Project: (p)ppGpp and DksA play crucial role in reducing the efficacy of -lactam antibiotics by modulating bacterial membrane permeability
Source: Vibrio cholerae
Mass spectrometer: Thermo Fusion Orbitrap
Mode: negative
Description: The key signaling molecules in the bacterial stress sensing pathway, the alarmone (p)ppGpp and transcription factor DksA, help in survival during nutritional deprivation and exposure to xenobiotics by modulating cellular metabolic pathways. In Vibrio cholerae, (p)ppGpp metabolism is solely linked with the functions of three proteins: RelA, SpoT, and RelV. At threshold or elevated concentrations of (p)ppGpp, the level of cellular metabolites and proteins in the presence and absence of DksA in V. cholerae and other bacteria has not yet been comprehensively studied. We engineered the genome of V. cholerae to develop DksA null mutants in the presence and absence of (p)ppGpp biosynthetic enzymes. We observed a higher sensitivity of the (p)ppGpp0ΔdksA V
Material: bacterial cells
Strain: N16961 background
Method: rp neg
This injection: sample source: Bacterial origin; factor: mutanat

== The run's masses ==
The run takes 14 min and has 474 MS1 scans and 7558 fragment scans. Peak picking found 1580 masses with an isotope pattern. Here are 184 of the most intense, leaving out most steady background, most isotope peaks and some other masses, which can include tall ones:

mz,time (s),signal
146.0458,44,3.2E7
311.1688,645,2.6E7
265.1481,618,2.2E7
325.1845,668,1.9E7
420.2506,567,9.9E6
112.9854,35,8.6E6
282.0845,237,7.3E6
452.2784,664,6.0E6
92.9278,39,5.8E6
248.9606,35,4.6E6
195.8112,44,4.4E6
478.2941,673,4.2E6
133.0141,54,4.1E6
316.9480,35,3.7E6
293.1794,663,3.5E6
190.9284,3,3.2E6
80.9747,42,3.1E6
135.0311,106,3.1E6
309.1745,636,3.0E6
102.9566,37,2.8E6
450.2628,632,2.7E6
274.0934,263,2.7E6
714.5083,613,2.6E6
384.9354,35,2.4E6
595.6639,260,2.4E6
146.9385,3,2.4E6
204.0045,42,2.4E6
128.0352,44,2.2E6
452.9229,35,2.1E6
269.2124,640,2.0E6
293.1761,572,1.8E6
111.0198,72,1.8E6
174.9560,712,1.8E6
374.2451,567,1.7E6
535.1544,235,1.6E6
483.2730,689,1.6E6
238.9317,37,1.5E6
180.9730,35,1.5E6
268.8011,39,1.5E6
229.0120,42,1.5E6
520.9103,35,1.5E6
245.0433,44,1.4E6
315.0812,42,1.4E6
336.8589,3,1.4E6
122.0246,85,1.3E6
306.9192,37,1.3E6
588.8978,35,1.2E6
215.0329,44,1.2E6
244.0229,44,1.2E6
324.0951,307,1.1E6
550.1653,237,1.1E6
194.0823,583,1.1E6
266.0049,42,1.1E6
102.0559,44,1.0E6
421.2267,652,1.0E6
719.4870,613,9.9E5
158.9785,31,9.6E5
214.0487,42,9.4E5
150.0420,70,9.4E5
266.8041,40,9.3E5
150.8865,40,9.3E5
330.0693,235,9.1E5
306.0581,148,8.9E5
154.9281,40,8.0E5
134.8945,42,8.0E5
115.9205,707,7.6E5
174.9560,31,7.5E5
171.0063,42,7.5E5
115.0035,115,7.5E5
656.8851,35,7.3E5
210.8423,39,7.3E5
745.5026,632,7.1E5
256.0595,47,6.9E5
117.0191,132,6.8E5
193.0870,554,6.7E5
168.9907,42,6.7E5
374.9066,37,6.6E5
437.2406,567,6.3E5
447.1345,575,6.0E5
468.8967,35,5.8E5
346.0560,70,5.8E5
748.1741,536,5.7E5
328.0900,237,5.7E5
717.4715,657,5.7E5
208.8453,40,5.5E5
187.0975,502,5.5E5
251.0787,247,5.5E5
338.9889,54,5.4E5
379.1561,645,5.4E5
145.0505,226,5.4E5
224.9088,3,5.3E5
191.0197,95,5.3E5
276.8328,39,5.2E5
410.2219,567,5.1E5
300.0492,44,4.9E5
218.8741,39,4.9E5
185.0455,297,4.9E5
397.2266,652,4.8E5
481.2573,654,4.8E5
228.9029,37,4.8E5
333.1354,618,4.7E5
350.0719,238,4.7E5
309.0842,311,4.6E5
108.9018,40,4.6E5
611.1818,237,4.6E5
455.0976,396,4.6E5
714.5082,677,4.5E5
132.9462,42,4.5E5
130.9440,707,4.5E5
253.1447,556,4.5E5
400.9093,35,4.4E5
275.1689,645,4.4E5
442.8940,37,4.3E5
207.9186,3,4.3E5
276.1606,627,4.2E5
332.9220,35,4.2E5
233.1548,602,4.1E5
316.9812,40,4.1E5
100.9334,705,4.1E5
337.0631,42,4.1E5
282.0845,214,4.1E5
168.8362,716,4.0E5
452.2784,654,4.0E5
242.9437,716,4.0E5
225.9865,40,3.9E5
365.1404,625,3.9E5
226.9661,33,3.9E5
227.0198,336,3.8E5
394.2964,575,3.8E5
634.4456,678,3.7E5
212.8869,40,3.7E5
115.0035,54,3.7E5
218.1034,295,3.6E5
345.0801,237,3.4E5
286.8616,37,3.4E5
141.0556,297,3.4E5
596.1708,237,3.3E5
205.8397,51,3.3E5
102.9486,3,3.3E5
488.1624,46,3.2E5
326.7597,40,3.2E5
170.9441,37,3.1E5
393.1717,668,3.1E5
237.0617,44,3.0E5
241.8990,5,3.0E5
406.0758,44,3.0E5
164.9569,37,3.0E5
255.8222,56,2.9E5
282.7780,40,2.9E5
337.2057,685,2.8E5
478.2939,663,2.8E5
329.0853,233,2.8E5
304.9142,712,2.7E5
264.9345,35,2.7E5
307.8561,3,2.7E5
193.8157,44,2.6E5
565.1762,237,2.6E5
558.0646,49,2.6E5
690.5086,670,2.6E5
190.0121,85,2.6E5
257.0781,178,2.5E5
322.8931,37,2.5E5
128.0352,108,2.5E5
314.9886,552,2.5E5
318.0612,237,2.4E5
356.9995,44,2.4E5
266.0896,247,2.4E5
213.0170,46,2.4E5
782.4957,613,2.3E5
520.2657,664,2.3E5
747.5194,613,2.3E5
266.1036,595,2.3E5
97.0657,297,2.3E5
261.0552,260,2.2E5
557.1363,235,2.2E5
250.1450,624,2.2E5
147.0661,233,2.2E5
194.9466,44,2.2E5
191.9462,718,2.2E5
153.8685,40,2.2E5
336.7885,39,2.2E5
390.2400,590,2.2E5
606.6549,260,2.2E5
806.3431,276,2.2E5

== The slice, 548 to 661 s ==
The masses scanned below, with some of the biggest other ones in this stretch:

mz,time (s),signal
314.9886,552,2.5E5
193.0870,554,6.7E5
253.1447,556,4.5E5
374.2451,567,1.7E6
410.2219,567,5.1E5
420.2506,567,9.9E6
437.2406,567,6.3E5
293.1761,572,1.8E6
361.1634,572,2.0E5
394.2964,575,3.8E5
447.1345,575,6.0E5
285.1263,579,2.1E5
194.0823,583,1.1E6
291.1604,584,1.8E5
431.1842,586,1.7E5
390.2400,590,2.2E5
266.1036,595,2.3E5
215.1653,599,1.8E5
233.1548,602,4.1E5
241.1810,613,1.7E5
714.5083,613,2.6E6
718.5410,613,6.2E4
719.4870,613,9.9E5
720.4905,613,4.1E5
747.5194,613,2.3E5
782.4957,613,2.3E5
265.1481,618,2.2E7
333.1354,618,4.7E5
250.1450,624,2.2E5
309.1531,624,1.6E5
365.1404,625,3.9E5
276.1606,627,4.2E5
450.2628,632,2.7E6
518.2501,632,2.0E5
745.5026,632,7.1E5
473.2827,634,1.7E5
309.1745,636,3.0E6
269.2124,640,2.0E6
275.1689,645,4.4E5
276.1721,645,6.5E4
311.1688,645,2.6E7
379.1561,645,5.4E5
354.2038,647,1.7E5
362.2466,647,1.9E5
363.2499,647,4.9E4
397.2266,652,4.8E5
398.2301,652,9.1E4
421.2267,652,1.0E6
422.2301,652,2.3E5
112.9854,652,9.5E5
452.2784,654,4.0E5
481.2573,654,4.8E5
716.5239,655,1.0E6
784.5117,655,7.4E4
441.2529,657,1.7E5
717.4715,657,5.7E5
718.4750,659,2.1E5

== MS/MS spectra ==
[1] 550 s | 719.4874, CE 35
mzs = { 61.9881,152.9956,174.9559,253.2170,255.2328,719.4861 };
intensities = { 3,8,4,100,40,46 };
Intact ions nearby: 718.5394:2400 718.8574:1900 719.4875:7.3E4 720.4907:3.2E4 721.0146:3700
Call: Level 3: PG 16:0_16:1 | C38H73O10P | [M-H]-.
Peak assignments: 152.9956 C3H6O5P-; 253.2170 C16H29O2-; 255.2328 C16H31O2-; 719.4861 C38H72O10P- (precursor)

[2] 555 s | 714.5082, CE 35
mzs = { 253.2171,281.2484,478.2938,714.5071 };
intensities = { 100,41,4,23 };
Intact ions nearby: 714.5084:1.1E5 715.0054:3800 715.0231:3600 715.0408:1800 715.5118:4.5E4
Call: phosphatidylethanolamine; PE 16:1_18:1; C39H74NO8P; [M-H]-.
Peak assignments: 253.2171 C16H29O2-; 281.2484 C18H33O2-; 478.2938 C23H45NO7P-; 714.5071 C39H73NO8P- (precursor)

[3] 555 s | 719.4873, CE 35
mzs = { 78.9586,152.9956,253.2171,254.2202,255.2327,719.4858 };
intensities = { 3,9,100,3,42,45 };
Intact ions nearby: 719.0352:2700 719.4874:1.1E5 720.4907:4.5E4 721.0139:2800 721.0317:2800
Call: phosphatidylglycerol (or its isomer BMP); PG 16:0_16:1; C38H73O10P; [M-H]-.
Peak assignments: 152.9956 C3H6O5P-; 253.2171 C16H29O2-; 255.2327 C16H31O2-; 719.4858 C38H72O10P- (precursor)

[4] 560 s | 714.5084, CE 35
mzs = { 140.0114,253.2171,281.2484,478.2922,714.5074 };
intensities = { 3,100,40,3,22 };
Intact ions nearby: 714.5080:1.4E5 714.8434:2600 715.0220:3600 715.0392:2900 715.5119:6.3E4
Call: Level 3: PE 16:1_18:1 | C39H74NO8P | [M-H]-.
Peak assignments: 253.2171 C16H29O2-; 281.2484 C18H33O2-; 714.5074 C39H73NO8P- (precursor)

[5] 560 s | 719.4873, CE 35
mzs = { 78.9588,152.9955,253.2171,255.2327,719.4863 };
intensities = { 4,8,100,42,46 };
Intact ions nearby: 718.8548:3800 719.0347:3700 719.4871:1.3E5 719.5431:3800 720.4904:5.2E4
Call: Lipid: PG 16:0_16:1 (C38H73O10P, [M-H]-).
Peak assignments: 78.9588 O3P-; 152.9955 C3H6O5P-; 253.2171 C16H29O2-; 255.2327 C16H31O2-; 719.4863 C38H72O10P- (precursor)

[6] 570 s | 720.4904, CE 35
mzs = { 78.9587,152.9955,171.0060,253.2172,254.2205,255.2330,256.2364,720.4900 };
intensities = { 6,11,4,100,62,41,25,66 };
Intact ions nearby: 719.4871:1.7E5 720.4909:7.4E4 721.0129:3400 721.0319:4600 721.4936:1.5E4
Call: Ion formula probably C38H72O10P-.

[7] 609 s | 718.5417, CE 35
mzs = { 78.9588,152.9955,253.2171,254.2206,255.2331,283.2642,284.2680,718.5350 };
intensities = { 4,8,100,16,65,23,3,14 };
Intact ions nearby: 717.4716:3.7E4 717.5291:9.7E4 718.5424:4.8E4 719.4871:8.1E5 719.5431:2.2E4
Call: Lipid: PE 16:0_18:0 (C39H78NO8P, [M-H]-). The spectrum gives chain length, not branching or attachment site.
Peak assignments: 78.9588 O3P-; 152.9955 C3H6O5P-; 253.2171 C16H29O2-; 255.2331 C16H31O2-; 283.2642 C18H35O2-; 718.5350 C39H77NO8P- (precursor)

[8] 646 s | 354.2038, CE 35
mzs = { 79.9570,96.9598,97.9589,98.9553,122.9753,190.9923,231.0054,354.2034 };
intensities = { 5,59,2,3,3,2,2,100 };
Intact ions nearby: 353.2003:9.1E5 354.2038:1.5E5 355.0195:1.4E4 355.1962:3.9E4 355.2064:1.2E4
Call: Ion C16H33O6S-, likely [M-H]- of C16H34O6S; structure open. Confidence 0.92. Class: Organic sulfuric acids and derivatives. The selected precursor is its M+1 isotope peak.

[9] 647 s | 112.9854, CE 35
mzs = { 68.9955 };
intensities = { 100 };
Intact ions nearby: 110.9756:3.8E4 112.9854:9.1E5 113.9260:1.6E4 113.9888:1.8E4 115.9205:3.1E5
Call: [M-H]- of C2HF3O2, probably Trifluoroacetic acid, O=C(O)C(F)(F)F. Confidence 0.81. Class: Carboxylic acids and derivatives.
Peak assignments: 68.9955 CF3-
Structure candidates for C2HF3O2 [M-H]-, most likely first: Trifluoroacetic acid, O=C(O)C(F)(F)F, p=81%; something else, p=19%

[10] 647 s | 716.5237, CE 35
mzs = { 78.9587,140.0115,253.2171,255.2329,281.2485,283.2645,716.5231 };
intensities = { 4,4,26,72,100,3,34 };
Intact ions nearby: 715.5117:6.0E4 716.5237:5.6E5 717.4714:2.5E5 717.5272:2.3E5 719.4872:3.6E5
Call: [M-H]- of PE 16:0_18:1, C39H76NO8P (rule-based lipid annotation).
Peak assignments: 140.0115 C2H7NO4P-; 253.2171 C16H29O2-; 255.2329 C16H31O2-; 281.2485 C18H33O2-; 716.5231 C39H75NO8P- (precursor)

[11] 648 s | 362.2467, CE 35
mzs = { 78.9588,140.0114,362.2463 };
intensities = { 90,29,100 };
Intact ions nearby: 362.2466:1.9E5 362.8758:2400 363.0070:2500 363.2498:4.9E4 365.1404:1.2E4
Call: Ion formula probably C18H37NO4P-. Confidence 0.76.
Peak assignments: 78.9588 O3P-; 140.0114 C2H7NO4P-; 362.2463 C18H37NO4P- (precursor)

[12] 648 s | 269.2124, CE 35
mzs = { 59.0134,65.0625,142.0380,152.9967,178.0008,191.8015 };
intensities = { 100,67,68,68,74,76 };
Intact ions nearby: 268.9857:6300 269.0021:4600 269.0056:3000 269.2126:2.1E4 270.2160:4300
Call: Ion formula probably C16H29O3-. Much of the strong signal is not assigned to this ion.

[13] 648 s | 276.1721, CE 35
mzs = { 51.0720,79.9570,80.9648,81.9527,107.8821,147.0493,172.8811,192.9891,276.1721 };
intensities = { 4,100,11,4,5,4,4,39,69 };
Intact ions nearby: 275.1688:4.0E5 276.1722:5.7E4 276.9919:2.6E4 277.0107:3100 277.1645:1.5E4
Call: [M-H]- of C14H28O3S; a weak lead is tetradec-1-ene-1-sulfonic acid, CCCCCCCCCCCCC=CS(=O)(=O)O or something close to it. Confidence 0.51. Class: Organic sulfonic acids and derivatives. The selected precursor is its M+1 isotope peak.

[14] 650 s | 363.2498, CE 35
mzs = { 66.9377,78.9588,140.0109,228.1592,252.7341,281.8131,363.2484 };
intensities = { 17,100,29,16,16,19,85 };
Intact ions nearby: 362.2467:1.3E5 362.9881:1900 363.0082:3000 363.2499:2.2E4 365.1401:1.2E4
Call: The ion is C18H37NO4P-. The selected precursor is its M+1 isotope peak. Confidence 0.91.

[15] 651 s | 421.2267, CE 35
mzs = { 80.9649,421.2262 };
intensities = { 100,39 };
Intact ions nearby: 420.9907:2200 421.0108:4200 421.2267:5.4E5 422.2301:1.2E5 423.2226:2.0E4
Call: [M-H]- of C20H38O7S; probably Docusate, CCCCC(CC)COC(=O)CC(C(=O)OCC(CC)CCCC)S(=O)(=O)O or a near isomer. Confidence 0.73. Class: Fatty Acyls. A better scan would help confirm this.
Peak assignments: 80.9649 HO3S-; 421.2262 C20H37O7S- (precursor)
Structure candidates for C20H38O7S [M-H]-, most likely first: Docusate, CCCCC(CC)COC(=O)CC(C(=O)OCC(CC)CCCC)S(=O)(=O)O, p=46%; 1,4-dioctoxy-1,4-dioxobutane-2-sulfonic acid, CCCCCCCCOC(=O)CC(C(=O)OCCCCCCCC)S(=O)(=O)O, p=9%; CC(COC(=O)CC(C(=O)OCC(C)CC(C)(C)C)S(=O)(=O)O)CC(C)(C)C, p=6%; 1,4-di(octan-3-yloxy)-1,4-dioxobutane-2-sulfonic acid, CCCCCC(CC)OC(=O)CC(C(=O)OC(CC)CCCCC)S(=O)(=O)O, p=4%; 2,3-bis(2-ethylhexyl)-2-sulfobutanedioic acid, CCCCC(CC)CC(C(=O)O)C(CC(CC)CCCC)(C(=O)O)S(=O)(=O)O, p=3%; something else, p=32%

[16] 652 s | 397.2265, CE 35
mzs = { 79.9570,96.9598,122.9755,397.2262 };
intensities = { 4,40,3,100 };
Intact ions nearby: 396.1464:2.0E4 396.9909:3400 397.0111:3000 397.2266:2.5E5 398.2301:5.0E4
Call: [M-H]- of C18H38O7S; a weak lead is 2-[2-(2-dodecoxyethoxy)ethoxy]ethyl hydrogen sulfate, CCCCCCCCCCCCOCCOCCOCCOS(=O)(=O)O or something close to it. Confidence 0.59. Class: Organic sulfuric acids and derivatives.
Peak assignments: 96.9598 HO4S-; 122.9755 C2H3O4S-; 397.2262 C18H37O7S- (precursor)

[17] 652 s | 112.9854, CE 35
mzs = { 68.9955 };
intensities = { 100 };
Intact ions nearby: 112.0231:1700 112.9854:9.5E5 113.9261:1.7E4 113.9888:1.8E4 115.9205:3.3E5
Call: [M-H]- of C2HF3O2, probably Trifluoroacetic acid, O=C(O)C(F)(F)F. Confidence 0.77. Class: Carboxylic acids and derivatives. A better scan would help confirm this.
Peak assignments: 68.9955 CF3-
Structure candidates for C2HF3O2 [M-H]-, most likely first: Trifluoroacetic acid, O=C(O)C(F)(F)F, p=77%; something else, p=23%

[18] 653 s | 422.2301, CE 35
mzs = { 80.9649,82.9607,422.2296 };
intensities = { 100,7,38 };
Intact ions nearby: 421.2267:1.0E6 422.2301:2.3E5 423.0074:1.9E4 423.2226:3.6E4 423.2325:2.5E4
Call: Tentatively Docusate, CCCCC(CC)COC(=O)CC(C(=O)OCC(CC)CCCC)S(=O)(=O)O (C20H38O7S, [M-H]-). Confidence 0.53. Class: Fatty Acyls. The selected precursor is its M+1 isotope peak.

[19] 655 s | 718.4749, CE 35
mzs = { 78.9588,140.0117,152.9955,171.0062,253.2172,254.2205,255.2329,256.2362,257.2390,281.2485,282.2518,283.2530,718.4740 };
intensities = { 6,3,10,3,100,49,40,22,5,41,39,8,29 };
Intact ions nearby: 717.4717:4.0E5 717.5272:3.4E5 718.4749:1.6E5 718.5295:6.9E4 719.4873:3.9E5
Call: The ion is C38H70O10P-. Confidence 0.98. Class: Glycerophospholipids. The selected precursor is its M+1 isotope peak.

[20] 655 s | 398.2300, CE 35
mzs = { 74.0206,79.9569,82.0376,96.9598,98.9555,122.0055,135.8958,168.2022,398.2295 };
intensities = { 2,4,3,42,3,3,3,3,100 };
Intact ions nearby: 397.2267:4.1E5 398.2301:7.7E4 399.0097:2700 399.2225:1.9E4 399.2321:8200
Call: The ion is C18H37O7S-. Confidence 0.96. Class: Organic sulfuric acids and derivatives. The selected precursor is its M+1 isotope peak.

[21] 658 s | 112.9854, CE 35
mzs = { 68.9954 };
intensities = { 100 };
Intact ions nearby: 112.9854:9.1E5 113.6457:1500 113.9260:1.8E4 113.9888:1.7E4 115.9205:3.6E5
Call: [M-H]- of C2HF3O2, probably Trifluoroacetic acid, O=C(O)C(F)(F)F. Confidence 0.77. Class: Carboxylic acids and derivatives. A better scan would help confirm this.
Peak assignments: 68.9954 CF3-
Structure candidates for C2HF3O2 [M-H]-, most likely first: Trifluoroacetic acid, O=C(O)C(F)(F)F, p=77%; something else, p=23%

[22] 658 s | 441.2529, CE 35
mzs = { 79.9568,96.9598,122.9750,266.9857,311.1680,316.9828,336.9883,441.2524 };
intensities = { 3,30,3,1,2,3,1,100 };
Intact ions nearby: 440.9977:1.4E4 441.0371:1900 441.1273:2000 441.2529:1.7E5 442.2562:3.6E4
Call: [M-H]- of C20H42O8S; a weak lead is CCCCCCCCCCCCOCCOCCOCCOCCOS(=O)(=O)O or something close to it. Confidence 0.57. Class: Organic sulfuric acids and derivatives.
Peak assignments: 96.9598 HO4S-; 122.9750 C2H3O4S-; 311.1680 C17H27O3S-; 441.2524 C20H41O8S- (precursor)

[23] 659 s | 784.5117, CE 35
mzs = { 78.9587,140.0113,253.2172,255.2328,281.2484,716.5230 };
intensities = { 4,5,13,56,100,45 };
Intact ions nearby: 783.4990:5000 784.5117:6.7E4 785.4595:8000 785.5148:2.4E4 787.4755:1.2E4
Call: Comes out with scan 10, and together they fit one molecule, C39H76NO8P, as [M-H]- there and [M-H+HCOONa]- here. Tentatively the lipid PE 34:1 (C39H76NO8P, [M-H+HCOONa]-). Another ion of the same compound would help confirm this. Confidence 0.51.
Peak assignments: 253.2172 C16H29O2-; 255.2328 C16H31O2-; 281.2484 C18H33O2-; 716.5230 C39H75NO8P-

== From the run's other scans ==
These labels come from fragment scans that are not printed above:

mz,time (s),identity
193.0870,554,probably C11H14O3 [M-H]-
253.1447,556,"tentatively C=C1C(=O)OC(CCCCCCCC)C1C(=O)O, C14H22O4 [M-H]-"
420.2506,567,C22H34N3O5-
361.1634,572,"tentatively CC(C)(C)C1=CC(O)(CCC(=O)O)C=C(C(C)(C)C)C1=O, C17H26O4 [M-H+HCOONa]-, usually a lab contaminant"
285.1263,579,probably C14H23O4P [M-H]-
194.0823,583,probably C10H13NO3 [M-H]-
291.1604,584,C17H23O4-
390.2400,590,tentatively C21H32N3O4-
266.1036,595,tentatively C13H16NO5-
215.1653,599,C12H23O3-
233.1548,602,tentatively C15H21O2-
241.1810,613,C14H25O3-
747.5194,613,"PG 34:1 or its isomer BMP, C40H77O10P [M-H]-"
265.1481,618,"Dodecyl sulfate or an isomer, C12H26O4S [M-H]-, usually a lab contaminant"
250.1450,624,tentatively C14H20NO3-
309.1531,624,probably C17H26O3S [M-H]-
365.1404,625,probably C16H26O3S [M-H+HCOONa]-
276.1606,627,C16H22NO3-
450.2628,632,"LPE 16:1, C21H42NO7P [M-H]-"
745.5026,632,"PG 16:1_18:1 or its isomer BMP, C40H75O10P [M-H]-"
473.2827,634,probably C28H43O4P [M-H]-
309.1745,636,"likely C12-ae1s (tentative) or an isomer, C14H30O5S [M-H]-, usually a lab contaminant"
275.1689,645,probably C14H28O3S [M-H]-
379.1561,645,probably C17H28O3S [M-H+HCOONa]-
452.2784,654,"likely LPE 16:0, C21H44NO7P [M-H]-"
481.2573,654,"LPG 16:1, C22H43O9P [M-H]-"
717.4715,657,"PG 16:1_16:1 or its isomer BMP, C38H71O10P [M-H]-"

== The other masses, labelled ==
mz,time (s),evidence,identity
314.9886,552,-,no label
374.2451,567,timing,probably [M-H]- of the molecule that gives 420.2506 (C21H33N3O3)
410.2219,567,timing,probably [M+Cl]- of the molecule that gives 420.2506 (C21H33N3O3)
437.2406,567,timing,probably [M+NO3]- of the molecule that gives 420.2506 (C21H33N3O3)
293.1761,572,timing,"probably [M-H]- of the molecule that gives 361.1634 (tentatively CC(C)(C)C1=CC(O)(CCC(=O)O)C=C(C(C)(C)C)C1=O), usually a lab contaminant"
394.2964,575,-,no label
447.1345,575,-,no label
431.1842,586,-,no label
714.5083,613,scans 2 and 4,"PE 16:1_18:1, C39H74NO8P [M-H]-"
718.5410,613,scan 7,"PE 16:0_18:0, C39H78NO8P [M-H]-"
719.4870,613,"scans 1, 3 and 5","PG 16:0_16:1 or its isomer BMP, C38H73O10P [M-H]-"
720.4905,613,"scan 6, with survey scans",probably an isotope peak of 719.4870
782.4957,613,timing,probably [M-H+HCOONa]- of the molecule that gives 714.5083 (PE 16:1_18:1)
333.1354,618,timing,"probably [M-H+HCOONa]- of the molecule that gives 265.1481 (Dodecyl sulfate or an isomer), usually a lab contaminant"
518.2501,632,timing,probably [M-H+HCOONa]- of the molecule that gives 450.2628 (LPE 16:1)
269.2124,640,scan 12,tentatively C16H29O3- (the spectrum may be mixed)
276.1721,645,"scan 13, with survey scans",probably an isotope peak of 275.1689
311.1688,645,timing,probably [M-H]- of the molecule that gives 379.1561 (C17H28O3S)
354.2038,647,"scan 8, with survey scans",probably an isotope peak of 353.2003
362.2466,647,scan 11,tentatively C18H37NO4P-
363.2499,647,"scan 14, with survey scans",probably an isotope peak of 362.2466
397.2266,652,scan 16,"tentatively 2-[2-(2-dodecoxyethoxy)ethoxy]ethyl hydrogen sulfate or an isomer, C18H38O7S [M-H]-, usually a lab contaminant"
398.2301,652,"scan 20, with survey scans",probably an isotope peak of 397.2266
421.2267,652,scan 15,"likely Docusate or an isomer, C20H38O7S [M-H]-, usually a lab contaminant"
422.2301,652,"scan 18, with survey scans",probably an isotope peak of 421.2267
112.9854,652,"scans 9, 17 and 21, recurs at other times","likely Trifluoroacetic acid, C2HF3O2 [M-H]-, usually a lab contaminant (perhaps background, or a peak's tail)"
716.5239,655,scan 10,"PE 16:0_18:1, C39H76NO8P [M-H]-"
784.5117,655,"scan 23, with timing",probably [M-H+HCOONa]- of the molecule that gives 716.5239 (PE 16:0_18:1)
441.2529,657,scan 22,"tentatively CCCCCCCCCCCCOCCOCCOCCOCCOS(=O)(=O)O or an isomer, C20H42O8S [M-H]-, usually a lab contaminant"
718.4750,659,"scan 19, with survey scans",probably an isotope peak of 717.4715

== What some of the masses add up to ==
- At 567 s, 4 masses probably come from one molecule, C21H33N3O3: 420.2506 [M+HCOO]-, 374.2451 [M-H]-, 410.2219 [M+Cl]- and 437.2406 [M+NO3]-.
- At 572 s, 2 masses probably come from one molecule, tentatively CC(C)(C)C1=CC(O)(CCC(=O)O)C=C(C(C)(C)C)C1=O (C17H26O4), usually a lab contaminant: 361.1634 [M-H+HCOONa]- and 293.1761 [M-H]-.
- At 613 s, 2 masses probably come from one molecule, PE 16:1_18:1 (C39H74NO8P): 714.5083 [M-H]- and 782.4957 [M-H+HCOONa]-.
- At 618 s, 2 masses probably come from one molecule, Dodecyl sulfate or an isomer (C12H26O4S), usually a lab contaminant: 265.1481 [M-H]- and 333.1354 [M-H+HCOONa]-.
- At 632 s, 2 masses probably come from one molecule, LPE 16:1 (C21H42NO7P): 450.2628 [M-H]- and 518.2501 [M-H+HCOONa]-.
- At 645 s, 2 masses probably come from one molecule, C17H28O3S: 379.1561 [M-H+HCOONa]- and 311.1688 [M-H]-.
- At 655 s, 2 masses probably come from one molecule, PE 16:0_18:1 (C39H76NO8P): 716.5239 [M-H]- and 784.5117 [M-H+HCOONa]-.